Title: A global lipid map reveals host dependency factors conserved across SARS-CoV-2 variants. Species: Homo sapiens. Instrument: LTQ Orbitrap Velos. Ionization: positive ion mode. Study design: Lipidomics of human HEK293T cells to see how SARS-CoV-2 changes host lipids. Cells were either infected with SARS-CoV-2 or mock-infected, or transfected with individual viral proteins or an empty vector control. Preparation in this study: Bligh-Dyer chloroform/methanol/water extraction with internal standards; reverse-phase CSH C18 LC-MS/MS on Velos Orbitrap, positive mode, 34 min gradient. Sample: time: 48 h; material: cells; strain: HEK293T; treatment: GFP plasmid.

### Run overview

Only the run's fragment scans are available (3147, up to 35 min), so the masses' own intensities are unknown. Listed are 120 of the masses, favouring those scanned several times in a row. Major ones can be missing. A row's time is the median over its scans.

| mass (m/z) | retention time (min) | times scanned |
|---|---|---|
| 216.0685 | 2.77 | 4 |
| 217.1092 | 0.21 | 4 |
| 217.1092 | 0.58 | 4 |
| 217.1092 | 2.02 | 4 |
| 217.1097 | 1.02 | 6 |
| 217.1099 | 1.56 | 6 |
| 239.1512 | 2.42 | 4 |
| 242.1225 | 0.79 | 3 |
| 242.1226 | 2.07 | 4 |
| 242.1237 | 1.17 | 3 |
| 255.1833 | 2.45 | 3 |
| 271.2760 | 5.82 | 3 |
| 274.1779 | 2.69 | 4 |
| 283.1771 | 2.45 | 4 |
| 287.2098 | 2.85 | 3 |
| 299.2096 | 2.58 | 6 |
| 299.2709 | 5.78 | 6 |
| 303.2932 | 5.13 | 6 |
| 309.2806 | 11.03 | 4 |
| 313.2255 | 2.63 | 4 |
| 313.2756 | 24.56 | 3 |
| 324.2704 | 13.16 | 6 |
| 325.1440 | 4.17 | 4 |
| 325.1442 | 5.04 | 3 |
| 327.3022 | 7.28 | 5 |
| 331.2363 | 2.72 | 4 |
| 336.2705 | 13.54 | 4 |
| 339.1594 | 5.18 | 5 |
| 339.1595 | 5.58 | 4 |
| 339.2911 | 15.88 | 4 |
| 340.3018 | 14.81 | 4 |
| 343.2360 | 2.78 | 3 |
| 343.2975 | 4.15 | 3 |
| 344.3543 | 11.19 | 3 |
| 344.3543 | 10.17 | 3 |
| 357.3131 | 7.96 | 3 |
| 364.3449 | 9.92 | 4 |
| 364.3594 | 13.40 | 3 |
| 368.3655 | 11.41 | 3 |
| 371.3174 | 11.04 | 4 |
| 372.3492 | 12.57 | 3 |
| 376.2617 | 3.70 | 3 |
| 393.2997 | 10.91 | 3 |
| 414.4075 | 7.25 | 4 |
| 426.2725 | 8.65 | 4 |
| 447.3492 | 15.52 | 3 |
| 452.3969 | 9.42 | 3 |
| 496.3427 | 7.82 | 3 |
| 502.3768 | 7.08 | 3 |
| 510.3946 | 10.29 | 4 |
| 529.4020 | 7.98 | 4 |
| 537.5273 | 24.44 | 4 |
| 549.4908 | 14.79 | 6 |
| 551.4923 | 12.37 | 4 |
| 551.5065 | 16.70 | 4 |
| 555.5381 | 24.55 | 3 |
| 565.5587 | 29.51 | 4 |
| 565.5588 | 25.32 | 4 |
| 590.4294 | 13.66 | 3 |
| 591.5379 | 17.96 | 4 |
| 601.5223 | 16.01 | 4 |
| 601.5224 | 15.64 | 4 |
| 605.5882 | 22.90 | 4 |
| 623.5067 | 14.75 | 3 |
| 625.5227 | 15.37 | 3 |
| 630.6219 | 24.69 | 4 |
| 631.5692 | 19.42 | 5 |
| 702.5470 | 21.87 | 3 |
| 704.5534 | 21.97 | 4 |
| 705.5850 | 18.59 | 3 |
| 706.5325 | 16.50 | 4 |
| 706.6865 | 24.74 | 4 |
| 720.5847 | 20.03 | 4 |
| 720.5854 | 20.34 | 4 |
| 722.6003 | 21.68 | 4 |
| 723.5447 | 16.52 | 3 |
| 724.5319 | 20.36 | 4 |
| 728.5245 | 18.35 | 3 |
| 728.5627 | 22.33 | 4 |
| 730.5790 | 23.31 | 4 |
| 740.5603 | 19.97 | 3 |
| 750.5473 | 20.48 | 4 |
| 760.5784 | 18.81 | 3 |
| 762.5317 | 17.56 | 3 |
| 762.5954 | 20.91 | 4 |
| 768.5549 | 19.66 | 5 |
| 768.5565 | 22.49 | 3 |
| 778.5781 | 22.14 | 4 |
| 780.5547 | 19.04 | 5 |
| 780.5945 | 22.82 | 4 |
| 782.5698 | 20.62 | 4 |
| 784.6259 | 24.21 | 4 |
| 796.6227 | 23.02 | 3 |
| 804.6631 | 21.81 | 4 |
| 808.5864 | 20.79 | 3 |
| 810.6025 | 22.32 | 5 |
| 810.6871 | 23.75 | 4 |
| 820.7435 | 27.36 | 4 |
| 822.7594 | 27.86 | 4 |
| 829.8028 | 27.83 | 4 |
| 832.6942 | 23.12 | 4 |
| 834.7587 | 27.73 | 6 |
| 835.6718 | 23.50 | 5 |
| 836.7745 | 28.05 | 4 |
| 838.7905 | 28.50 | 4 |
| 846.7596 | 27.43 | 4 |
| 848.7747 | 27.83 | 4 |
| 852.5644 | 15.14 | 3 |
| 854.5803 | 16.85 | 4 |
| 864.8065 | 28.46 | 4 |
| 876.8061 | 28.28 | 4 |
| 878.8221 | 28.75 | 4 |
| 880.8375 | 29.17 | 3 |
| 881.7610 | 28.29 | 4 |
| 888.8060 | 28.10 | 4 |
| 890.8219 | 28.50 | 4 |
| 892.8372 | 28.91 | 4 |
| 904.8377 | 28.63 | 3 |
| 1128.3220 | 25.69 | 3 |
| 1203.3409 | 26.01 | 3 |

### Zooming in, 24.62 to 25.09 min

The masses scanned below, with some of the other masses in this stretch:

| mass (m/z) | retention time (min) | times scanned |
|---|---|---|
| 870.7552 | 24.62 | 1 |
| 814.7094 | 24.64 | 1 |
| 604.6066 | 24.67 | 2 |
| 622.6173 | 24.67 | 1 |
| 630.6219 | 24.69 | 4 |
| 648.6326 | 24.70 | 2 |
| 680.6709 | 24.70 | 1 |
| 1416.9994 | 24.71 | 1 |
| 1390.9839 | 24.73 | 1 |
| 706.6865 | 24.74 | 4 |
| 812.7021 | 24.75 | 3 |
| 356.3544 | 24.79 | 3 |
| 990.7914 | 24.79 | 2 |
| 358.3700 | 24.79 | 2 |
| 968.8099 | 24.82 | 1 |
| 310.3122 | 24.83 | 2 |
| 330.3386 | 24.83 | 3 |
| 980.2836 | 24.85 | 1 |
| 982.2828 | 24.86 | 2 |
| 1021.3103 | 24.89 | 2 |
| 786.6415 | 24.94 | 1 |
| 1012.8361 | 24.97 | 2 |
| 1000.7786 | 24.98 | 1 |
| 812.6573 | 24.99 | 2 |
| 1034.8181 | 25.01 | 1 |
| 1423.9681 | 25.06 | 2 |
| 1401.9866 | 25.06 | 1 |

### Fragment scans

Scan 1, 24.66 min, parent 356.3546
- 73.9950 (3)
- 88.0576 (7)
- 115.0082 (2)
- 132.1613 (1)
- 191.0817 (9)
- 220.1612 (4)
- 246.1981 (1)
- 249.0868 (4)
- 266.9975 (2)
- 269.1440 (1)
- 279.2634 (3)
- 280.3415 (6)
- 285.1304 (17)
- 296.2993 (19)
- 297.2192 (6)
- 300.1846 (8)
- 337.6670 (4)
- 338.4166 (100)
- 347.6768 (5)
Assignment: Tentative composition C22H46NO2+. Much of the strong signal is not assigned to this ion.

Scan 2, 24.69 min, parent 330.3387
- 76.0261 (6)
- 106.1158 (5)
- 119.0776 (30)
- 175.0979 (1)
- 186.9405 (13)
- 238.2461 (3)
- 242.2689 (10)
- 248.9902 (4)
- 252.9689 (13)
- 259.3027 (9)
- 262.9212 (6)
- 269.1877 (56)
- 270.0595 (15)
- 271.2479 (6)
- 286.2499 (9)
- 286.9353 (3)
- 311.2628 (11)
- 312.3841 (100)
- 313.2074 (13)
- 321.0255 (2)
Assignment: Tentative composition C20H44NO2+. Much of the strong signal is not assigned to this ion.

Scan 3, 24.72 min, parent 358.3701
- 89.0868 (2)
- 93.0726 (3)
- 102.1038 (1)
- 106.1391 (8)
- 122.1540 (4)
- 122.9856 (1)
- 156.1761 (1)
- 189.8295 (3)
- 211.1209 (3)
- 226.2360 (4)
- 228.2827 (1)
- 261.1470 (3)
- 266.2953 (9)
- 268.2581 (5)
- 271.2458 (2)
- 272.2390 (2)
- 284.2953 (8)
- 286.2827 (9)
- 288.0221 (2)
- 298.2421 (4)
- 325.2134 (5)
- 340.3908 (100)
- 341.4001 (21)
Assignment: Tentative composition C22H48NO2+. Much of the strong signal is not assigned to this ion.

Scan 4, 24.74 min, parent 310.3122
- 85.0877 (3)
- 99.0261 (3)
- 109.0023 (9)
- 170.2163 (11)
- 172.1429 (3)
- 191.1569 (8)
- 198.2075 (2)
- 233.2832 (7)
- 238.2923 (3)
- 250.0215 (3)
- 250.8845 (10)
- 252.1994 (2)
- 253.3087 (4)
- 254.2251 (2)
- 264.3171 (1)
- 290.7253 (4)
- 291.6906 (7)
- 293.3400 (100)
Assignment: Tentative composition C20H40NO+. This scan alone may not settle the call. Much of the strong signal is not assigned to this ion.

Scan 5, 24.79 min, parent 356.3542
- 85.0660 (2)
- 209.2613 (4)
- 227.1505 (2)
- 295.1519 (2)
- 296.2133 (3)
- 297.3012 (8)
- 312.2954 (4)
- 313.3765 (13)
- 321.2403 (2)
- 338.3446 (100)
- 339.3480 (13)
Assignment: C22H46NO2+; most likely C22H45NO2 as [M+H]+. No structure assigned. Estimated probability 0.72.
Assigned peaks:
  338.3446 = C22H44NO+ loss of H2O
Possible structures for C22H45NO2 [M+H]+ (probability):
  12% N-butyl-12-hydroxyoctadecanamide, CCCCCCC(O)CCCCCCCCCCC(=O)NCCCC
  5% 6-(hexadecylamino)hexanoic acid, CCCCCCCCCCCCCCCCNCCCCCC(=O)O
  83% not listed

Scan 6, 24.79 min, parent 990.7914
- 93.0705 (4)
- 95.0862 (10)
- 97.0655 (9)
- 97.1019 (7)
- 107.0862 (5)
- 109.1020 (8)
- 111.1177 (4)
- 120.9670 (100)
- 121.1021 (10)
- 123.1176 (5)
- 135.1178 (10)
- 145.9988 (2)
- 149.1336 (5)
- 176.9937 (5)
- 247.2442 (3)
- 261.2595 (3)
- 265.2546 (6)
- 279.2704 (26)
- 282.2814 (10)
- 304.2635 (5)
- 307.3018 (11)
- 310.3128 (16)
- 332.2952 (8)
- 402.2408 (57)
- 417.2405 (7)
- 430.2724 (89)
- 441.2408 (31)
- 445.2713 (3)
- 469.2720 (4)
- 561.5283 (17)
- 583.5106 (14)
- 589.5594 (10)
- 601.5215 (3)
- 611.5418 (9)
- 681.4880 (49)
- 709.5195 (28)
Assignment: By mass alone: 135.1178 C10H15+, 121.1021 C9H13+, 109.1020 C8H13+, 97.1019 C7H13+, 97.0655 C6H9O+, 95.0862 C7H11+.

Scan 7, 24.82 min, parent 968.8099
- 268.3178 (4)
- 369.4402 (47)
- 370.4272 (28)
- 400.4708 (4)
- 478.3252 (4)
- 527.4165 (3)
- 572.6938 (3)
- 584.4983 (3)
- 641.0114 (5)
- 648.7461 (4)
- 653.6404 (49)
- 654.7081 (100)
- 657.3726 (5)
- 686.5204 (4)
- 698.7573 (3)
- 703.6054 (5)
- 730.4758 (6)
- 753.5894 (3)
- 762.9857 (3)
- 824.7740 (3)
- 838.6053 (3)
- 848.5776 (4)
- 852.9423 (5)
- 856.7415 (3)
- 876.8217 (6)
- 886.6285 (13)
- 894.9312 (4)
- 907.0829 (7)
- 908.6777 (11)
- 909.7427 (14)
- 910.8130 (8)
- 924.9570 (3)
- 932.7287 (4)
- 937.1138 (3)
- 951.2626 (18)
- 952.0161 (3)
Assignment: Tentative composition C57H111NO8P+. Estimated probability 0.58.
Assigned peaks:
  703.6054 = C41H84O6P+

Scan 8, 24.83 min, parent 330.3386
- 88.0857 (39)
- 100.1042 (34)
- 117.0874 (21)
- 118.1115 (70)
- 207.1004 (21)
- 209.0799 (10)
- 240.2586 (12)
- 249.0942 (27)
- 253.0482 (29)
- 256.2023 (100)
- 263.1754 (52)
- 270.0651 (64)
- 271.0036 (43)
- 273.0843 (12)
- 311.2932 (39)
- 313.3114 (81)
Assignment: Composition C20H44NO2+; not identified further. Much of the strong signal is not assigned to this ion.

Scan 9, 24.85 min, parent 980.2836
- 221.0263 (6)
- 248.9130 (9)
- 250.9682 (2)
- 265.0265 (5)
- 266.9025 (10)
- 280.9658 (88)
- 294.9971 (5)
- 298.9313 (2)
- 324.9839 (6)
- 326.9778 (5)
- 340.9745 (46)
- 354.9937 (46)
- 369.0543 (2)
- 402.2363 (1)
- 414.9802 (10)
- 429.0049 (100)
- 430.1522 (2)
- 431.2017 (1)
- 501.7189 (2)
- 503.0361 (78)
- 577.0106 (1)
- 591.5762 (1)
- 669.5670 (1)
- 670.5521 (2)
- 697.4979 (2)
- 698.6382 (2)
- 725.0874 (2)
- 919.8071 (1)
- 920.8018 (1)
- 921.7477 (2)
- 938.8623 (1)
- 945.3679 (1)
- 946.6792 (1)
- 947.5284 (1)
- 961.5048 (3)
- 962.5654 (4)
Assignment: Reads as siloxane background ion. This scan alone may not settle the call. Estimated probability 0.93.

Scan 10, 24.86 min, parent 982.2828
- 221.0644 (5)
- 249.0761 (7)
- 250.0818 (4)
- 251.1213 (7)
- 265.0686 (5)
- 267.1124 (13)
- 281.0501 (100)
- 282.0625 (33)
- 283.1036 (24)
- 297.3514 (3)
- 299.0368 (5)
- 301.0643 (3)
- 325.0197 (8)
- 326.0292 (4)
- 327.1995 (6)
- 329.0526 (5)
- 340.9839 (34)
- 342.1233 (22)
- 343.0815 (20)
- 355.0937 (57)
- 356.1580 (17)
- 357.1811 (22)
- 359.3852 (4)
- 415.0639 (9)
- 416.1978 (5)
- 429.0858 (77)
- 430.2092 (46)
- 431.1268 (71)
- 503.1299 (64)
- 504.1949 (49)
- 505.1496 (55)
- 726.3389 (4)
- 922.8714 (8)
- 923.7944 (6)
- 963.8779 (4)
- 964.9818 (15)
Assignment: Reads as siloxane background ion. This scan alone may not settle the call. Estimated probability 0.93.

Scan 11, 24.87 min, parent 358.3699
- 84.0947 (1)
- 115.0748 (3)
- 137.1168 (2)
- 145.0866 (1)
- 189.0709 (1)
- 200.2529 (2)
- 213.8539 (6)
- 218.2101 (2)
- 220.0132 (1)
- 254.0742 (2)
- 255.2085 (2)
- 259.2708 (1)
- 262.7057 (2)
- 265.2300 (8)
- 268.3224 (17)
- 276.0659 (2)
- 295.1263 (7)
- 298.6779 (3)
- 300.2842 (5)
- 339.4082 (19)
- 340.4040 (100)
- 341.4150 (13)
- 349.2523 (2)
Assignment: Tentative composition C22H48NO2+.

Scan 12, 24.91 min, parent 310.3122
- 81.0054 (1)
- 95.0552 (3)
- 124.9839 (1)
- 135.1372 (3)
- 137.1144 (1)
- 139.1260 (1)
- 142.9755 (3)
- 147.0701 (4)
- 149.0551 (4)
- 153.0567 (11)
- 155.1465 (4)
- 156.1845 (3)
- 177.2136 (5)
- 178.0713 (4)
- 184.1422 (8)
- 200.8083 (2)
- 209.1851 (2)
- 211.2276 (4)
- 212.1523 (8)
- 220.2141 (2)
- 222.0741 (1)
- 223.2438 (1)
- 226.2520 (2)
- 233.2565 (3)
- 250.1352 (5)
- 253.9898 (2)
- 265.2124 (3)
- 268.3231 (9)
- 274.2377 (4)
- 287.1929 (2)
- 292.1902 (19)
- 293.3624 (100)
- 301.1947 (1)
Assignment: Composition C20H40NO+; not identified further. This scan alone may not settle the call. Much of the strong signal is not assigned to this ion.

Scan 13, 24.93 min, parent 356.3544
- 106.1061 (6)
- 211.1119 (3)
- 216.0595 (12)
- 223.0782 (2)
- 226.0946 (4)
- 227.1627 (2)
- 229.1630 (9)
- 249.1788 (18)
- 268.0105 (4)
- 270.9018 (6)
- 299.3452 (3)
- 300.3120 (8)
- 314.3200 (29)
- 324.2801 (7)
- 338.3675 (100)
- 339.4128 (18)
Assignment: Composition C22H46NO2+; not identified further. Much of the strong signal is not assigned to this ion.

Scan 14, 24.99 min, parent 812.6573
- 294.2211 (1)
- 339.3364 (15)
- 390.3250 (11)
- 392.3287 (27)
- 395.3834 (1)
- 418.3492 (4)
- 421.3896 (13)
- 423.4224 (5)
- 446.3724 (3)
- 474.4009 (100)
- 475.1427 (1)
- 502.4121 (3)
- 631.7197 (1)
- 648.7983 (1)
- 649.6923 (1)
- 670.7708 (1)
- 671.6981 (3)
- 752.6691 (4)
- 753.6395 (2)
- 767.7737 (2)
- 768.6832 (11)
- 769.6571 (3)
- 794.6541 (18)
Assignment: Composition C47H91NO7P+; not identified further. Estimated probability 0.97. Likely class: Glycerophospholipids. This scan alone may not settle the call.
Assigned peaks:
  423.4224 = C28H55O2+

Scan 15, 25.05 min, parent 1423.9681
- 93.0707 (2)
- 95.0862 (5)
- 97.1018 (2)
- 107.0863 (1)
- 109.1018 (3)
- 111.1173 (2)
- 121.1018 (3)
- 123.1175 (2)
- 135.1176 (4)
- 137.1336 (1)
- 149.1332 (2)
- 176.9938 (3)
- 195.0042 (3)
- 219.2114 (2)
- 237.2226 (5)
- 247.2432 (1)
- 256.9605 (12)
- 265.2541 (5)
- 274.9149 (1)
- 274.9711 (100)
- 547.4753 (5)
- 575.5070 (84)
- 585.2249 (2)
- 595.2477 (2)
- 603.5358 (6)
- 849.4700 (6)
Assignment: Tentatively the lipid CL 68:4 (C77H142O17P2, [M+Na]+). Estimated probability 0.53.
Assigned peaks:
  95.0862 = C7H11+
  135.1176 = C10H15+
  237.2226 = C16H29O+
  256.9605 = C3H8NaO8P2+
  265.2541 = C18H33O+
  274.9711 = C3H10NaO9P2+

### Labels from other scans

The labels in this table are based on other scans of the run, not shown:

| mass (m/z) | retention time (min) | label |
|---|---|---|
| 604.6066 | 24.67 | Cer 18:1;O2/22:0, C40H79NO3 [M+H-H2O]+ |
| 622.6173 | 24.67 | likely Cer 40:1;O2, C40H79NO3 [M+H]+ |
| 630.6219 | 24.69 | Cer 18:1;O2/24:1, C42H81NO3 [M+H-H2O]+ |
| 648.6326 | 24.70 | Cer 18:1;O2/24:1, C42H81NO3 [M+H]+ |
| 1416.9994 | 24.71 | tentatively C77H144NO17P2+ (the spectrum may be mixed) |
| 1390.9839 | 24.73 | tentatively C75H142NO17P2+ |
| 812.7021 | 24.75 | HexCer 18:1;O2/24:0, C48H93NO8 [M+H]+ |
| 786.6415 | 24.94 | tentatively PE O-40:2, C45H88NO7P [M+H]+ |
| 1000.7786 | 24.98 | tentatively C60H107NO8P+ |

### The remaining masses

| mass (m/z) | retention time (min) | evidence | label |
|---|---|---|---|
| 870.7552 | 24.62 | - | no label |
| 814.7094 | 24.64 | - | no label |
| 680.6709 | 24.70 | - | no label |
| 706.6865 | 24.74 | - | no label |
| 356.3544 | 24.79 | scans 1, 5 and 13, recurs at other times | probably C22H45NO2 [M+H]+ (perhaps background, or a peak's tail) |
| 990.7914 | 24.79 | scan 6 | no label |
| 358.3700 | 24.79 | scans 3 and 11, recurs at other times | tentatively C22H48NO2+ (the spectrum may be mixed) (perhaps background, or a peak's tail) |
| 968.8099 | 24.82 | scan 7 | tentatively C57H111NO8P+ |
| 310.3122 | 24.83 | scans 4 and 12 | tentatively C20H40NO+ (the spectrum may be mixed) |
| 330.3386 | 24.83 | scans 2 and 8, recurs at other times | tentatively C20H44NO2+ (the spectrum may be mixed) (perhaps background, or a peak's tail) |
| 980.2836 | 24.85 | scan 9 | probably a siloxane background ion |
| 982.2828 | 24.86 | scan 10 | probably a siloxane background ion |
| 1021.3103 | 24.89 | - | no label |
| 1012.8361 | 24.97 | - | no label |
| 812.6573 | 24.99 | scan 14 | probably C47H91NO7P+ |
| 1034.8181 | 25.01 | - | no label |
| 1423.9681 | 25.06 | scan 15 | tentatively CL 68:4, C77H142O17P2 [M+Na]+ |
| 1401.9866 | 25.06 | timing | probably [M+H]+ of the molecule that gives 1423.9681 (tentatively CL 68:4) |

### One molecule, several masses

- At 25.06 min, 2 masses probably come from one molecule, tentatively CL 68:4 (C77H142O17P2): 1423.9681 [M+Na]+ and 1401.9866 [M+H]+.